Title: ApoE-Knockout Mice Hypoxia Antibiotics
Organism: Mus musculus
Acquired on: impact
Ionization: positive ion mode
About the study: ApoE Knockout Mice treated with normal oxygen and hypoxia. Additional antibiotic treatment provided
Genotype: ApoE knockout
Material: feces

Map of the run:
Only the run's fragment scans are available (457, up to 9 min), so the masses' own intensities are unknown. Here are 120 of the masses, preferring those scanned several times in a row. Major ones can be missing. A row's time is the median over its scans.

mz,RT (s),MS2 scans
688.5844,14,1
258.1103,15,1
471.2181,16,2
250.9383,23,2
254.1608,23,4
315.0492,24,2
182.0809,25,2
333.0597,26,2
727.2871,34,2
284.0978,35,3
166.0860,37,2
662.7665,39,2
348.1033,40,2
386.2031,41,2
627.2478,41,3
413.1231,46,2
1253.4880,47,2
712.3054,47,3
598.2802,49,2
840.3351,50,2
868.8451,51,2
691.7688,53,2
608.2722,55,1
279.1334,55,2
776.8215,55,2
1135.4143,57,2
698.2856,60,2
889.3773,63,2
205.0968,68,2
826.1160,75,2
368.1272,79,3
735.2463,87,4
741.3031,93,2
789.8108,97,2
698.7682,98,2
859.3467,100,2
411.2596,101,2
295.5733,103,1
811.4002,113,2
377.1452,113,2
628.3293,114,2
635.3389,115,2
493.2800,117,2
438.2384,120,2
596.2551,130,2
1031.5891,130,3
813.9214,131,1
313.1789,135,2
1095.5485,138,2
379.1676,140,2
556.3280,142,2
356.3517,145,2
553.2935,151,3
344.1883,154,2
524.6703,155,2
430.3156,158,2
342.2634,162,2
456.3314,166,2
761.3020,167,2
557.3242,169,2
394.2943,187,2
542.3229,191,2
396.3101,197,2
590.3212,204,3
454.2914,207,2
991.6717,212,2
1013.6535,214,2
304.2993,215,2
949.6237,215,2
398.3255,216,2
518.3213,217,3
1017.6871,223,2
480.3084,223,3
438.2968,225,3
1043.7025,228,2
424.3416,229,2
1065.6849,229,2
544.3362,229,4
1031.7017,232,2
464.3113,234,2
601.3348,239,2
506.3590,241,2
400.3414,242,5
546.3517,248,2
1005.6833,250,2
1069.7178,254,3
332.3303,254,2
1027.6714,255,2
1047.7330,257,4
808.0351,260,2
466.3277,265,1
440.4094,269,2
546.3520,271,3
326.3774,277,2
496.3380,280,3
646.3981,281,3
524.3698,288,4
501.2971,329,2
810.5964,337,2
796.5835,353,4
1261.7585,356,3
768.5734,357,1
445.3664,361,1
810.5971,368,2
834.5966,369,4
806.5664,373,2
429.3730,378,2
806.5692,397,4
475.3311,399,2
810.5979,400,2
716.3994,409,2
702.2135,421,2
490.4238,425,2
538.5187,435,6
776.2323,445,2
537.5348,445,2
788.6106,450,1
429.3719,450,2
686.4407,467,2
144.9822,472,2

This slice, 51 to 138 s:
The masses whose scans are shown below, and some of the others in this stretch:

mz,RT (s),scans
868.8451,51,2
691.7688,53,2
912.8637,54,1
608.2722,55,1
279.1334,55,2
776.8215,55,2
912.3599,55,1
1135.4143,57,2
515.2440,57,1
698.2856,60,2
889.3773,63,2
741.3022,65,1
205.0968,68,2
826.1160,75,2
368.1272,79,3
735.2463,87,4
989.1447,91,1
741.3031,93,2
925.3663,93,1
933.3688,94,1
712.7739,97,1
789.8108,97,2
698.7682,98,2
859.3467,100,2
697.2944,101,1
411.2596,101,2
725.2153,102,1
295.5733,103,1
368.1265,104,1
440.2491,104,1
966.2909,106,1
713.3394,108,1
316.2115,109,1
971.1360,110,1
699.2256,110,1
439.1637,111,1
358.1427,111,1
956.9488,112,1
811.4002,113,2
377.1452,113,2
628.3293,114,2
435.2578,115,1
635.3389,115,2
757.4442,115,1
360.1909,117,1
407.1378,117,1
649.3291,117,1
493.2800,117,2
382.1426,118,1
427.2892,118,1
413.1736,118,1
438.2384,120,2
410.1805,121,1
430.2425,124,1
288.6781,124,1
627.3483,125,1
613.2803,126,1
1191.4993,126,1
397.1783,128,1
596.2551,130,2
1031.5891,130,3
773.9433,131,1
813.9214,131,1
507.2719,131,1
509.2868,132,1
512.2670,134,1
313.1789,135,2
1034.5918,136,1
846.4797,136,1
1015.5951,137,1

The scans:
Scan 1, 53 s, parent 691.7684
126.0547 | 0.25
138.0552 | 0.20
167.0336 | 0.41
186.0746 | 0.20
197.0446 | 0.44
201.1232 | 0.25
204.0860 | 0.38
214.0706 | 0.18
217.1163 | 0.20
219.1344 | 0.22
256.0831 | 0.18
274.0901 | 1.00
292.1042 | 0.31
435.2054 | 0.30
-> Fragments with one fitting formula: 138.0552 C7H8NO2+, 126.0547 C6H8NO2+.

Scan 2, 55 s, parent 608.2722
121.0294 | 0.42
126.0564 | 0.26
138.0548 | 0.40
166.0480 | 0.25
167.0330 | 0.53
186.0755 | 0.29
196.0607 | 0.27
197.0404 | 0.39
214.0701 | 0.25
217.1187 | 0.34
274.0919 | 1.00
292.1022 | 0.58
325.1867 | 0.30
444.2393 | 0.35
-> Fragments with one fitting formula: 138.0548 C7H8NO2+.

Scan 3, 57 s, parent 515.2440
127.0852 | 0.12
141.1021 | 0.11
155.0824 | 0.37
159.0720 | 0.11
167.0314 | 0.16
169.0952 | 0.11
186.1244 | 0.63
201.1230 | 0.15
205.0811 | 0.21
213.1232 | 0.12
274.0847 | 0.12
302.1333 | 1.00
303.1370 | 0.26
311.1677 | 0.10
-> Ion C21H35N6O9+, likely [M+H]+ of C21H34N6O9; structure open. Class: Carboxylic acids and derivatives. This scan alone may not settle the call.
Possible structures for C21H34N6O9 [M+H]+ (probability): CC(C)C(NC(=O)C(N)CC(N)=O)C(=O)N1CCCC1C(=O)NCC(=O)NC(CCC(=O)O)C(=O)O (in silico) 17%; not listed 83%
Fragment ions: 127.0852 C6H11N2O+; 141.1021 C7H13N2O+; 169.0952 C6H11N5O+•; 201.1230 C9H17N2O3+; 205.0811 C7H13N2O5+; 213.1232 C10H17N2O3+; 274.0847 C18H12NO2+; 302.1333 C12H20N3O6+

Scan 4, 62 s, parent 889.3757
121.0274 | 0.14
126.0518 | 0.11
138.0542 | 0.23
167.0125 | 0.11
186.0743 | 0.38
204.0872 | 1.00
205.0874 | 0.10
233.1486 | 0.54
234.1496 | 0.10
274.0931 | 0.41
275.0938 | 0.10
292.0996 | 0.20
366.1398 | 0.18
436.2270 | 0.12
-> Tentative composition C35H61N4O22+.
Fragment ions: 121.0274 C7H5O2+; 138.0542 C7H8NO2+; 204.0872 C11H12N2O2+•; 233.1486 C10H21N2O4+; 274.0931 C14H14N2O4+•; 366.1398 C14H24NO10+

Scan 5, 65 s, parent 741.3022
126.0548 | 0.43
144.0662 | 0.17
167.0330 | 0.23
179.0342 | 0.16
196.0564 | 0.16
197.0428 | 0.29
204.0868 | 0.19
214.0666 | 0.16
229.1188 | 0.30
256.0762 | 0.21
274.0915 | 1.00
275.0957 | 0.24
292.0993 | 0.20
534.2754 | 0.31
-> Fragments with one fitting formula: 126.0548 C6H8NO2+.

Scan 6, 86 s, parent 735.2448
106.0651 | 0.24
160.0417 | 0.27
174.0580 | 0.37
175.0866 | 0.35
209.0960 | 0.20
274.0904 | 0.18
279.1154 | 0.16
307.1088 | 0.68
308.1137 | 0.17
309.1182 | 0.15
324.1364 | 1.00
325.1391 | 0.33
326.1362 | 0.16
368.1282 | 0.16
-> Tentative composition C32H43N6O10S2+. Class: Carboxylic acids and derivatives.
Fragment ions: 106.0651 C7H8N+; 160.0417 C6H10NO2S+; 174.0580 C7H12NO2S+; 175.0866 C10H11N2O+; 209.0960 C15H13O+

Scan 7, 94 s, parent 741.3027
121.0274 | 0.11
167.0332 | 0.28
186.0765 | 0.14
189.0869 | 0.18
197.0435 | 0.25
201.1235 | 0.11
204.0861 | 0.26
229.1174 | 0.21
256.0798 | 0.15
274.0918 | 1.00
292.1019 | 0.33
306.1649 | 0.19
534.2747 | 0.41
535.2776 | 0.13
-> Tentative formulas, best first: C29H49N4O18+ 0.12.

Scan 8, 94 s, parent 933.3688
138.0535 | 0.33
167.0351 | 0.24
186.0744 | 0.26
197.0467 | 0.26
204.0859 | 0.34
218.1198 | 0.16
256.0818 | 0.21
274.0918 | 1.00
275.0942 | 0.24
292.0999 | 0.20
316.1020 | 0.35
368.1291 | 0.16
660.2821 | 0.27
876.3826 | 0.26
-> Unknown.

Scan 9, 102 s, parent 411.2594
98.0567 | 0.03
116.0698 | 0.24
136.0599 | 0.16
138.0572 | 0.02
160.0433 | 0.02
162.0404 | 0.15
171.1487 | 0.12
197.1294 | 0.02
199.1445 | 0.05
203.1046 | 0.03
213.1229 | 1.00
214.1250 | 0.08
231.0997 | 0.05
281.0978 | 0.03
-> Tentatively CC(C)C(N)C(=O)NC(C(=O)N1CCCC1C(=O)N1CCCC1C(=O)O)C(C)C or a related isomer (C20H34N4O5, [M+H]+). Class: Polypeptides.
Fragment ions: 116.0698 C5H10NO2+; 136.0599 C4H10NO4+; 171.1487 C9H19N2O+; 199.1445 C10H19N2O2+; 213.1229 C10H17N2O3+

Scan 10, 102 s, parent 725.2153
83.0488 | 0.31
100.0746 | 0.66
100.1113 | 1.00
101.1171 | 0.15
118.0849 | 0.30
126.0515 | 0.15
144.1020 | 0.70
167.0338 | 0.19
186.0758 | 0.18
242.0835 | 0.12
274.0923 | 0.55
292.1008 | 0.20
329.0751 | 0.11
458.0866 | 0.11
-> Fragments with one fitting formula: 144.1020 C7H14NO2+, 118.0849 C5H12NO2+, 100.1113 C6H14N+.

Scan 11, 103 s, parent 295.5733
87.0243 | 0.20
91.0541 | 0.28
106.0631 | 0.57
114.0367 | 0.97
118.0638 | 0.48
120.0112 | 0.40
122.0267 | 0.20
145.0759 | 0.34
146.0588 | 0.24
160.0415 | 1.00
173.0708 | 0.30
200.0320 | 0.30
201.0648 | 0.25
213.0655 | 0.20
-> Fragments with one fitting formula: 91.0541 C7H7+. Commonly read as 91.0541 (benzyl or tropylium), though other structures fit.

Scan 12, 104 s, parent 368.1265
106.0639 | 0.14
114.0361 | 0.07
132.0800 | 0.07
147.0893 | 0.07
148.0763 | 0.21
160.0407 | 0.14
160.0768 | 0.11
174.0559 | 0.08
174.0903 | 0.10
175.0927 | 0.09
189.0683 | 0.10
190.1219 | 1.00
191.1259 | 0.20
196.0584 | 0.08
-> Tentative composition C16H22N3O5S+.
Possible structures for C16H21N3O5S [M+H]+ (probability): CC1(C)SC(C(NC(=O)C(N)c2ccccc2)C(=O)O)NC1C(=O)O 39%; CC1(C)SC(C(NC(=O)C(N)c2ccccc2)C2OO2)NC1C(=O)O 3%; CC(C)(S)C(N=CC(NC(=O)C(N)c1ccccc1)C(=O)O)C(=O)O (in silico) 3%; not listed 55%
Fragment ions: 106.0639 C7H8N+; 114.0361 C5H8NS+; 132.0800 C9H10N+; 174.0903 C11H12NO+; 190.1219 C12H16NO+; 196.0584 C9H10NO4+

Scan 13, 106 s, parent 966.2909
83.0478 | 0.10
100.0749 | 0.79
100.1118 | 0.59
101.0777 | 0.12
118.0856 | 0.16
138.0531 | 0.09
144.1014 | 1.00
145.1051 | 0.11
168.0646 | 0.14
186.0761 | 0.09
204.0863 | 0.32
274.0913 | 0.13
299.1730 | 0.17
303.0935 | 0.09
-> Fragments with one fitting formula: 118.0856 C5H12NO2+, 100.1118 C6H14N+.

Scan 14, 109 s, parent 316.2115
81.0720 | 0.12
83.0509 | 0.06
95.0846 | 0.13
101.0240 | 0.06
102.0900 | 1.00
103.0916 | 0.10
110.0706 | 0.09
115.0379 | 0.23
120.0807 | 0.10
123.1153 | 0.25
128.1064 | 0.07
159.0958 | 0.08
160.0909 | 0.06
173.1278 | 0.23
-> Ion C16H30NO5+, likely [M+H]+ of C16H29NO5; structure open. This scan alone may not settle the call.
Possible structures for C16H29NO5 [M+H]+ (probability): COC(=O)CCC(=O)OCCN1C(C)(C)CC(O)CC1(C)C 9%; CC1(C)CC(OC(=O)CCCC(=O)O)CC(C)(C)N1CCO (in silico) 3%; not listed 88%
Fragment ions: 95.0846 C7H11+; 102.0900 C5H12NO+; 115.0379 C5H7O3+; 120.0807 C8H10N+; 123.1153 C9H15+; 128.1064 C7H14NO+

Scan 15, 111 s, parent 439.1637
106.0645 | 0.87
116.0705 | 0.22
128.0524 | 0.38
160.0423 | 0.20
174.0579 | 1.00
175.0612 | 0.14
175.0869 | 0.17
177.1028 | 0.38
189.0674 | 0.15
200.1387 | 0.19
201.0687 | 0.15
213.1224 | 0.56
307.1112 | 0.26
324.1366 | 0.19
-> Ion C19H27N4O6S+, likely [M+H]+ of C19H26N4O6S; structure open. Class: Carboxylic acids and derivatives. This scan alone may not settle the call.
Fragment ions: 106.0645 C7H8N+; 116.0705 C5H10NO2+; 128.0524 C6H10NS+; 160.0423 C6H10NO2S+; 174.0579 C7H12NO2S+; 175.0869 C10H11N2O+; 189.0674 C7H13N2O2S+; 200.1387 C9H18N3O2+; 213.1224 C10H17N2O3+; 307.1112 C15H19N2O3S+; 324.1366 C15H22N3O3S+

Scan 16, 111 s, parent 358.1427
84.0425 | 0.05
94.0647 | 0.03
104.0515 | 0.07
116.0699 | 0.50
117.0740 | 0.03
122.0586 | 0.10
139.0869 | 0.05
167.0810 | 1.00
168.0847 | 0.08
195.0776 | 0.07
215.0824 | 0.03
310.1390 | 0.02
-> Ion C15H24N3O5S+, likely [M+H]+ of C15H23N3O5S; structure open.
Possible structures (probability): CSCCC(NC(=O)C1CCC(=O)N1)C(=O)N1CCCC1C(=O)O as [M+H]+ (in silico) 20%; Glu-Met-Pro, CSCCC(NC(=O)C(N)CCC(=O)O)C(=O)N1CCCC1C(=O)O as [M+H-H2O]+ 4%; not listed 76%
Fragment ions: 104.0515 C4H10NS+; 116.0699 C5H10NO2+; 122.0586 C7H8NO+; 139.0869 C7H11N2O+; 167.0810 C8H11N2O2+

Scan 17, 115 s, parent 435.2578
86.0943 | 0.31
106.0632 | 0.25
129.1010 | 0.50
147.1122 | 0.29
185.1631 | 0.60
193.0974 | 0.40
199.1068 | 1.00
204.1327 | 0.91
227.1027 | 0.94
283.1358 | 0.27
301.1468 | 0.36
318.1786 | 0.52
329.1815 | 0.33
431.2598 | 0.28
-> Tentative composition C22H35N4O5+. This scan alone may not settle the call.
Fragment ions: 129.1010 C6H13N2O+; 147.1122 C6H15N2O2+; 185.1631 C10H21N2O+; 193.0974 C10H13N2O2+; 199.1068 C9H15N2O3+; 204.1327 C8H18N3O3+; 227.1027 C10H15N2O4+; 301.1468 C21H19NO+•; 318.1786 C17H24N3O3+; 329.1815 C14H25N4O5+

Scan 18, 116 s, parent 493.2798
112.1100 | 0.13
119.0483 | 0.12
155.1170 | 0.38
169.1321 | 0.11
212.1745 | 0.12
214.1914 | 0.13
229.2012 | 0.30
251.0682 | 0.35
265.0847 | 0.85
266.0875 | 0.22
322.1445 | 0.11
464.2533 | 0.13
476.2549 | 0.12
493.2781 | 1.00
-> Tentatively O=C1C2c3cc(ccc3OC2c2ccc(O)cc2)C2CC(O)=NCCCN1CCCCNCCCN2 or a related isomer (C28H36N4O4, [M+H]+).
Possible structures for C28H36N4O4 [M+H]+ (probability): O=C1C2c3cc(ccc3OC2c2ccc(O)cc2)C2CC(O)=NCCCN1CCCCNCCCN2 35%; O=C1CC2NCCCNCCCCN(CCCN1)C(=O)C=Cc1ccc(O)c(c1)Oc1ccc2cc1 12%; O=C1CC2NCCCNCCCCN(CCCN1)C(=O)C1c3c(cccc32)OC1c1ccc(O)cc1 11%; O=C1CC2NCCCCNCCCN(CCCN1)C(=O)C1c3cc2ccc3OC1c1ccc(O)cc1 6%; not listed 36%
Fragment ions: 119.0483 C8H7O+; 155.1170 C8H15N2O+; 169.1321 C9H17N2O+; 212.1745 C11H22N3O+; 214.1914 C11H24N3O+; 229.2012 C11H25N4O+; 251.0682 C16H11O3+; 265.0847 C17H13O3+; 322.1445 C20H20NO3+; 464.2533 C27H34N3O4+ (CH3N lost); 476.2549 C28H34N3O4+ (NH3 lost); 493.2781 C28H37N4O4+ precursor

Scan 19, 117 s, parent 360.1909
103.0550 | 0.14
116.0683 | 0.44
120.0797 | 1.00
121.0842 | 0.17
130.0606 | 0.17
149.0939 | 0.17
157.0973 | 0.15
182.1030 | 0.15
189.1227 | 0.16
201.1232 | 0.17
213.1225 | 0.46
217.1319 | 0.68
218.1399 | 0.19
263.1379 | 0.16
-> Tentative composition C19H26N3O4+.
Possible structures for C19H25N3O4 [M+H]+ (probability): Phe-Pro-Pro, NC(Cc1ccccc1)C(=O)N1CCCC1C(=O)N1CCCC1C(=O)O 40%; Pro-Phe-Pro, O=C(NC(Cc1ccccc1)C(=O)N1CCCC1C(=O)O)C1CCCN1 10%; not listed 50%
Fragment ions: 120.0797 C8H10N+; 130.0606 C4H8N3O2+; 149.0939 C8H11N3+•; 157.0973 C7H13N2O2+; 189.1227 C8H17N2O3+; 201.1232 C9H17N2O3+; 213.1225 C10H17N2O3+; 217.1319 C13H17N2O+; 218.1399 C13H18N2O+•; 263.1379 C14H19N2O3+ (C5H7NO lost)

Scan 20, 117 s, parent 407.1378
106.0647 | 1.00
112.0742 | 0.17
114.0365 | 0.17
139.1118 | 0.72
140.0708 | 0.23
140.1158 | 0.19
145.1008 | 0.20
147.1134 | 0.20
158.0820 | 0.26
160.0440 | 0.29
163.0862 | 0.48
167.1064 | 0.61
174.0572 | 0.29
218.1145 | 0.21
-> Ion C18H23N4O5S+, likely [M+H]+ of C18H22N4O5S; structure open.
Possible structures for C18H22N4O5S [M+H]+ (probability): CNC(=O)NC(C(=O)NC1C(=O)N2C1SC(C)(C)C2C(=O)O)c1ccccc1 12%; CC1(C)SC2CC(=O)N2C1(NC(=O)C(NC(=O)CN)c1ccccc1)C(=O)O 6%; CC1(C)SC2C(NC(=O)Cc3ccc(N)cc3)C(=O)N2C1C(=O)NCC(=O)O (in silico) 5%; CC1(C)SC2C(NC(=O)C(NC(=O)CN)c3ccccc3)C(=O)N2C1C(=O)O 4%; not listed 73%
Fragment ions: 106.0647 C7H8N+; 114.0365 C5H8NS+; 139.1118 C9H15O+; 140.0708 C7H10NO2+; 145.1008 C11H13+; 163.0862 C9H11N2O+; 167.1064 C10H15O2+; 174.0572 C7H12NO2S+

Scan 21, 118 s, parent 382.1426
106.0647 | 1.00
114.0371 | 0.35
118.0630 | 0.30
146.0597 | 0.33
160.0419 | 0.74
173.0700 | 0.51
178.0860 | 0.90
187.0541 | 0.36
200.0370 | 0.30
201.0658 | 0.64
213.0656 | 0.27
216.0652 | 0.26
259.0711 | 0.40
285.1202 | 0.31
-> Ion C17H24N3O5S+, likely [M+H]+ of C17H23N3O5S; structure open. Class: Carboxylic acids and derivatives. This scan alone may not settle the call.
Fragment ions: 106.0647 C7H8N+; 114.0371 C5H8NS+; 146.0597 C9H8NO+; 160.0419 C6H10NO2S+; 173.0700 C10H9N2O+; 178.0860 C10H12NO2+; 200.0370 C8H10NO3S+; 201.0658 C11H9N2O2+; 213.0656 C12H9N2O2+; 259.0711 C13H11N2O4+

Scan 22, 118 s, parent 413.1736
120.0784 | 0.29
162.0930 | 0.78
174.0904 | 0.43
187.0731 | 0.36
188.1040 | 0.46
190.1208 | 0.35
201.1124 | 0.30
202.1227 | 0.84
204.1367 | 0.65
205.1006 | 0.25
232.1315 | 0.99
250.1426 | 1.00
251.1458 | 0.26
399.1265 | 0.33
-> Tentative composition C19H29N2O6S+. This scan alone may not settle the call.
Fragment ions: 174.0904 C11H12NO+; 190.1208 C12H16NO+; 201.1124 C10H17O4+; 202.1227 C13H16NO+; 204.1367 C13H18NO+; 232.1315 C14H18NO2+; 250.1426 C14H20NO3+

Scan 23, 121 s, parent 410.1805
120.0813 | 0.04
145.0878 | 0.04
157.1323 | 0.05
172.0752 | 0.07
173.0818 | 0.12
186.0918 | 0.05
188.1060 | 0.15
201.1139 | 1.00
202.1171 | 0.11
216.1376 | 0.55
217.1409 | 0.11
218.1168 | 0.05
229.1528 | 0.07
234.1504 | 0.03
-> Tentative composition C20H28NO8+. This scan alone may not settle the call.
Fragment ions: 120.0813 C8H10N+; 172.0752 C11H10NO+; 173.0818 C11H11NO+•; 188.1060 C12H14NO+; 201.1139 C13H15NO+•; 216.1376 C14H18NO+; 218.1168 C13H16NO2+

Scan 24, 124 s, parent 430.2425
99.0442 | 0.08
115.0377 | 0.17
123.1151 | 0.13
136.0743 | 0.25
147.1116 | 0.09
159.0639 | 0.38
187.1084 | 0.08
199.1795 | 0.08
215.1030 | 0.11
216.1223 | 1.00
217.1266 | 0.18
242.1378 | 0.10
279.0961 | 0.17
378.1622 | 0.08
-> [M+H]+ of C21H35NO8, probably COC(=O)CCC(=O)OCCN1C(C)(C)CC(OC(=O)CCC(=O)OC)CC1(C)C.
Possible structures for C21H35NO8 [M+H]+ (probability): COC(=O)CCC(=O)OCCN1C(C)(C)CC(OC(=O)CCC(=O)OC)CC1(C)C 74%; not listed 26%
Fragment ions: 99.0442 C5H7O2+; 115.0377 C5H7O3+; 136.0743 C8H10NO+; 159.0639 C7H11O4+; 216.1223 C10H18NO4+; 242.1378 C12H20NO4+

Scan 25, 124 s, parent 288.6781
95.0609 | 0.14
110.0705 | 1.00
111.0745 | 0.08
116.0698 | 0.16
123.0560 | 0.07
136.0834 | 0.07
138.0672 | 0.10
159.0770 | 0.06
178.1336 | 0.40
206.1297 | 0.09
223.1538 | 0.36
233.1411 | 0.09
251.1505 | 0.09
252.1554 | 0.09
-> Not annotated.

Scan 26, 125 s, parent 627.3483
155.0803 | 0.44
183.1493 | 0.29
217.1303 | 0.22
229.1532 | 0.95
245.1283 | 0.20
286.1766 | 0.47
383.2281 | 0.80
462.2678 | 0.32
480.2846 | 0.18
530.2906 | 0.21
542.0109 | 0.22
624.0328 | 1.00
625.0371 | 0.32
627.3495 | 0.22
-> Tentative composition C32H47N6O7+.
Fragment ions: 155.0803 C7H11N2O2+; 183.1493 C10H19N2O+; 229.1532 C11H21N2O3+; 245.1283 C14H17N2O2+; 383.2281 C18H31N4O5+; 462.2678 C23H36N5O5+; 480.2846 C28H38N3O4+; 627.3495 C32H47N6O7+ precursor

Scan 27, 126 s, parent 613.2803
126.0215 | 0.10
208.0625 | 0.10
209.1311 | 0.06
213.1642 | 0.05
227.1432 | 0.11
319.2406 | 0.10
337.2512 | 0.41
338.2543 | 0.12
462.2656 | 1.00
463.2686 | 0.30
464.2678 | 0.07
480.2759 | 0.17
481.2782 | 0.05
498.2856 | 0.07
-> Tentatively 3-Sulfocholyltaurine, CC(CCC(=O)NCCS(=O)(=O)O)C1CCC2C3C(O)CC4CC(OS(=O)(=O)O)CCC4(C)C3CC(O)C12C or a related isomer (C26H45NO10S2, [M+NH4]+). Class: Steroids and steroid derivatives.
Possible structures for C26H45NO10S2 [M+NH4]+ (probability): 3-Sulfocholyltaurine, CC(CCC(=O)NCCS(=O)(=O)O)C1CCC2C3C(O)CC4CC(OS(=O)(=O)O)CCC4(C)C3CC(O)C12C 28%; CC(CCC(=O)NCCS(=O)(=O)O)C1CCC2C3C(OS(=O)(=O)O)CC4CC(O)CCC4(C)C3CC(O)C12C 14%; CC(CCC(=O)NCCS(=O)(=O)O)C1CCC2C3C(O)CC4CC(O)CCC4(C)C3CC(OS(=O)(=O)O)C12C (in silico) 3%; not listed 55%
Fragment ions: 126.0215 C2H8NO3S+; 208.0625 C7H14NO4S+; 213.1642 C16H21+; 227.1432 C16H19O+; 462.2656 C22H40NO9+; 480.2759 C22H42NO10+

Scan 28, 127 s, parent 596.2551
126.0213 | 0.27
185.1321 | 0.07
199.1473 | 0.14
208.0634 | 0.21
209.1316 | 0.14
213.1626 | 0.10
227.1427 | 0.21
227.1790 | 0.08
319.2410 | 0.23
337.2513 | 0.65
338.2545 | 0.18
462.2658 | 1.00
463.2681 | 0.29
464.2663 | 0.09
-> Comes out with scan 27, and together they fit one molecule, C26H45NO10S2, as [M+NH4]+ there and [M+H]+ here. Tentatively 3-Sulfocholyltaurine, CC(CCC(=O)NCCS(=O)(=O)O)C1CCC2C3C(O)CC4CC(OS(=O)(=O)O)CCC4(C)C3CC(O)C12C or a related isomer (C26H45NO10S2, [M+H]+). Class: Steroids and steroid derivatives.
Possible structures for C26H45NO10S2 [M+H]+ (probability): 3-Sulfocholyltaurine, CC(CCC(=O)NCCS(=O)(=O)O)C1CCC2C3C(O)CC4CC(OS(=O)(=O)O)CCC4(C)C3CC(O)C12C 40%; CC(CCC(=O)NCCS(=O)(=O)O)C1CCC2C3C(OS(=O)(=O)O)CC4CC(O)CCC4(C)C3CC(O)C12C 13%; CC(CCC(=O)NCCS(=O)(=O)O)C1CCC2C3C(OS(=O)(=O)O)C(O)C4CC(O)CCC4(C)C3CCC12C 6%; not listed 41%
Fragment ions: 126.0213 C2H8NO3S+; 185.1321 C14H17+; 199.1473 C15H19+; 208.0634 C7H14NO4S+; 209.1316 C16H17+; 213.1626 C16H21+; 227.1427 C16H19O+; 227.1790 C17H23+; 319.2410 C24H31+; 337.2513 C24H33O+; 462.2658 C22H40NO9+; 464.2663 C22H42NO7S+

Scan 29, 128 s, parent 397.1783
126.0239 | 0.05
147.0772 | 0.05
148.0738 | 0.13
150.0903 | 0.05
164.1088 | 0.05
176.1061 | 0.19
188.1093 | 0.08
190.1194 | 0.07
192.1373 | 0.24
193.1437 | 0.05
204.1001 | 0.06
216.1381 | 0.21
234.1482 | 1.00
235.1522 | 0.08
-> Tentative composition C19H29N2O5S+.
Fragment ions: 150.0903 C9H12NO+; 164.1088 C7H18NOS+; 176.1061 C11H14NO+; 188.1093 C9H18NOS+; 192.1373 C12H18NO+; 204.1001 C12H14NO2+; 216.1381 C14H18NO+; 234.1482 C14H20NO2+

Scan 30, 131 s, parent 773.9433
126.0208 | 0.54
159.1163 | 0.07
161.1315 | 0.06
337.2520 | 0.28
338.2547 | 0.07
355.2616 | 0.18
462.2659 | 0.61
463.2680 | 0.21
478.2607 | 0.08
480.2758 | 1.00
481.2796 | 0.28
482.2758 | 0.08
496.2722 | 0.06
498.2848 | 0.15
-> Fragments with one fitting formula: 161.1315 C12H17+, 159.1163 C12H15+.

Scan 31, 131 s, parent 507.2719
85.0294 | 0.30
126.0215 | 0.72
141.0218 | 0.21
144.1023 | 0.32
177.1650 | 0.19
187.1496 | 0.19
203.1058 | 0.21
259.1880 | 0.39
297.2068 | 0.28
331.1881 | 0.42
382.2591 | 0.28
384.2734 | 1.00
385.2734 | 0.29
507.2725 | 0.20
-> Ion C23H43N2O8S+, likely [M+H]+ of C23H42N2O8S; structure open. This scan alone may not settle the call.
Fragment ions: 126.0215 C2H8NO3S+; 141.0218 C3H9O4S+; 144.1023 C7H14NO2+; 187.1496 C11H23S+; 203.1058 C13H15O2+; 259.1880 C14H27O4+; 297.2068 C20H27NO+•; 331.1881 C20H27O4+; 384.2734 C21H38NO5+; 385.2734 C22H41O3S+; 507.2725 C23H43N2O8S+ precursor

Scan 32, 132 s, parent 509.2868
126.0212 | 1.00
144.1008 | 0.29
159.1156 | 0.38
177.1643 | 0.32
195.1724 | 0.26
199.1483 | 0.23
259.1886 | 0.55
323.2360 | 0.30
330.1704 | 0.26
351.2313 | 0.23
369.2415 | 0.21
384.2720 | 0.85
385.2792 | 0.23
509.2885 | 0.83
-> Ion C23H45N2O8S+, likely [M+H]+ of C23H44N2O8S; structure open.
Possible structures for C23H44N2O8S [M+H]+ (probability): C[N+](C)(C)CC(CC(=O)[O-])OC(=O)CCCCCCCCCCCCC(=O)NCCS(=O)(=O)O (in silico) 22%; not listed 78%
Fragment ions: 126.0212 C2H8NO3S+; 144.1008 C7H14NO2+; 159.1156 C12H15+; 195.1724 C13H23O+; 199.1483 C15H19+; 259.1886 C14H27O4+; 323.2360 C15H35N2O3S+; 330.1704 C16H28NO4S+; 351.2313 C16H35N2O4S+; 369.2415 C16H37N2O5S+; 384.2720 C21H38NO5+; 509.2885 C23H45N2O8S+ precursor

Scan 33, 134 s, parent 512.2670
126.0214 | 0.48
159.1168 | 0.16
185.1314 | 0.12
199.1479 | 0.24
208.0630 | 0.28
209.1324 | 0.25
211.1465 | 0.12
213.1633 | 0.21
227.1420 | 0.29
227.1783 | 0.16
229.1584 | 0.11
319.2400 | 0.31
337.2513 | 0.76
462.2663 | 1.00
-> Tentative composition C26H42NO7S+.
Fragment ions: 126.0214 C2H8NO3S+; 159.1168 C12H15+; 185.1314 C14H17+; 199.1479 C15H19+; 208.0630 C7H14NO4S+; 209.1324 C16H17+; 211.1465 C16H19+; 213.1633 C16H21+; 227.1420 C16H19O+; 227.1783 C17H23+; 229.1584 C16H21O+; 319.2400 C24H31+; 337.2513 C24H33O+

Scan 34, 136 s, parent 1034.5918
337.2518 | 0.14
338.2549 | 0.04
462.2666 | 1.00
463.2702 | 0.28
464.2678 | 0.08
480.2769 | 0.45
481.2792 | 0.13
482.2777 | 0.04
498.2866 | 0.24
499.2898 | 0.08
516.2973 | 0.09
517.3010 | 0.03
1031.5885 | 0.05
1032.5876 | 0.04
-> Ion C46H92N5O16S2+, likely [2M+NH4]+ of C23H44N2O8S; structure open. Another ion of the same compound would help confirm this.

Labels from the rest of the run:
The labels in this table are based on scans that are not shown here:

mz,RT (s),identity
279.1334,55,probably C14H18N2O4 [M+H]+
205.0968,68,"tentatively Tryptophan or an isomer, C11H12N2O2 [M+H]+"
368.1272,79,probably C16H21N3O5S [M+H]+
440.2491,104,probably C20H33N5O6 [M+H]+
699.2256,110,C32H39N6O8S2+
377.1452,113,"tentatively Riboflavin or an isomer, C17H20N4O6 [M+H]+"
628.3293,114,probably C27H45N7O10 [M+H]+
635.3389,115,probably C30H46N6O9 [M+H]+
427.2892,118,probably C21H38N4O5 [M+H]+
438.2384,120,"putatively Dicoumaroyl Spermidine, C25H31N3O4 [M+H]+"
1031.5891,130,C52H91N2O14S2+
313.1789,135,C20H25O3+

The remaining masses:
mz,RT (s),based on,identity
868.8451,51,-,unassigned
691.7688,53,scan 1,unassigned
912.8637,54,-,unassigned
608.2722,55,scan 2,unassigned
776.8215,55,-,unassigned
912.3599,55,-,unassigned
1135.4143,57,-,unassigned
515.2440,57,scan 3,probably C21H34N6O9 [M+H]+
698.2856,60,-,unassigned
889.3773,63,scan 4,tentatively C35H61N4O22+
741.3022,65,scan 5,unassigned
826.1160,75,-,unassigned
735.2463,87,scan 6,tentatively C32H43N6O10S2+
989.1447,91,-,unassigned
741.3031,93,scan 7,unassigned
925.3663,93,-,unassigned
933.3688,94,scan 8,unassigned
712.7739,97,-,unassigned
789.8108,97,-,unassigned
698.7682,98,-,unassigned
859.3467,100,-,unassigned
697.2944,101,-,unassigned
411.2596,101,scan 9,"tentatively CC(C)C(N)C(=O)NC(C(=O)N1CCCC1C(=O)N1CCCC1C(=O)O)C(C)C or an isomer, C20H34N4O5 [M+H]+"
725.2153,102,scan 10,unassigned
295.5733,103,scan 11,unassigned
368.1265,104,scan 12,tentatively C16H22N3O5S+
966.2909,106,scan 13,unassigned
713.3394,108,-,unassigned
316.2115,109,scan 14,probably C16H29NO5 [M+H]+
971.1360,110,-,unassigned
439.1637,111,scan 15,probably C19H26N4O6S [M+H]+
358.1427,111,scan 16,probably C15H23N3O5S [M+H]+
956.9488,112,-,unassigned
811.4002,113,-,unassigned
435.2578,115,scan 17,tentatively C22H35N4O5+
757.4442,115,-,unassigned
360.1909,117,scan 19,tentatively C19H26N3O4+
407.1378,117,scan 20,probably C18H22N4O5S [M+H]+
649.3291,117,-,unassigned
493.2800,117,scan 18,"tentatively O=C1C2c3cc(ccc3OC2c2ccc(O)cc2)C2CC(O)=NCCCN1CCCCNCCCN2 or an isomer, C28H36N4O4 [M+H]+"
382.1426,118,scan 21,probably C17H23N3O5S [M+H]+
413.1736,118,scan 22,tentatively C19H29N2O6S+
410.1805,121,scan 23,tentatively C20H28NO8+
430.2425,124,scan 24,"likely COC(=O)CCC(=O)OCCN1C(C)(C)CC(OC(=O)CCC(=O)OC)CC1(C)C, C21H35NO8 [M+H]+, usually a lab contaminant"
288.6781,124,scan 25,unassigned
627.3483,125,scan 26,tentatively C32H47N6O7+
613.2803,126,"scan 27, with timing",probably [M+NH4]+ of the molecule that gives 596.2551 (tentatively 3-Sulfocholyltaurine or an isomer)
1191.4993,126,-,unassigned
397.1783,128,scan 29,tentatively C19H29N2O5S+
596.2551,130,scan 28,"tentatively 3-Sulfocholyltaurine or an isomer, C26H45NO10S2 [M+H]+"
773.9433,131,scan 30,unassigned
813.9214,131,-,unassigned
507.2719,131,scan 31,probably C23H42N2O8S [M+H]+
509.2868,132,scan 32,probably C23H44N2O8S [M+H]+
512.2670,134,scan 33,tentatively C26H42NO7S+
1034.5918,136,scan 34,probably C23H44N2O8S [2M+NH4]+
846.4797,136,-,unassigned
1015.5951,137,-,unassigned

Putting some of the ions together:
- At 130 s, 2 masses probably come from one molecule, tentatively 3-Sulfocholyltaurine or an isomer (C26H45NO10S2): 596.2551 [M+H]+ and 613.2803 [M+NH4]+.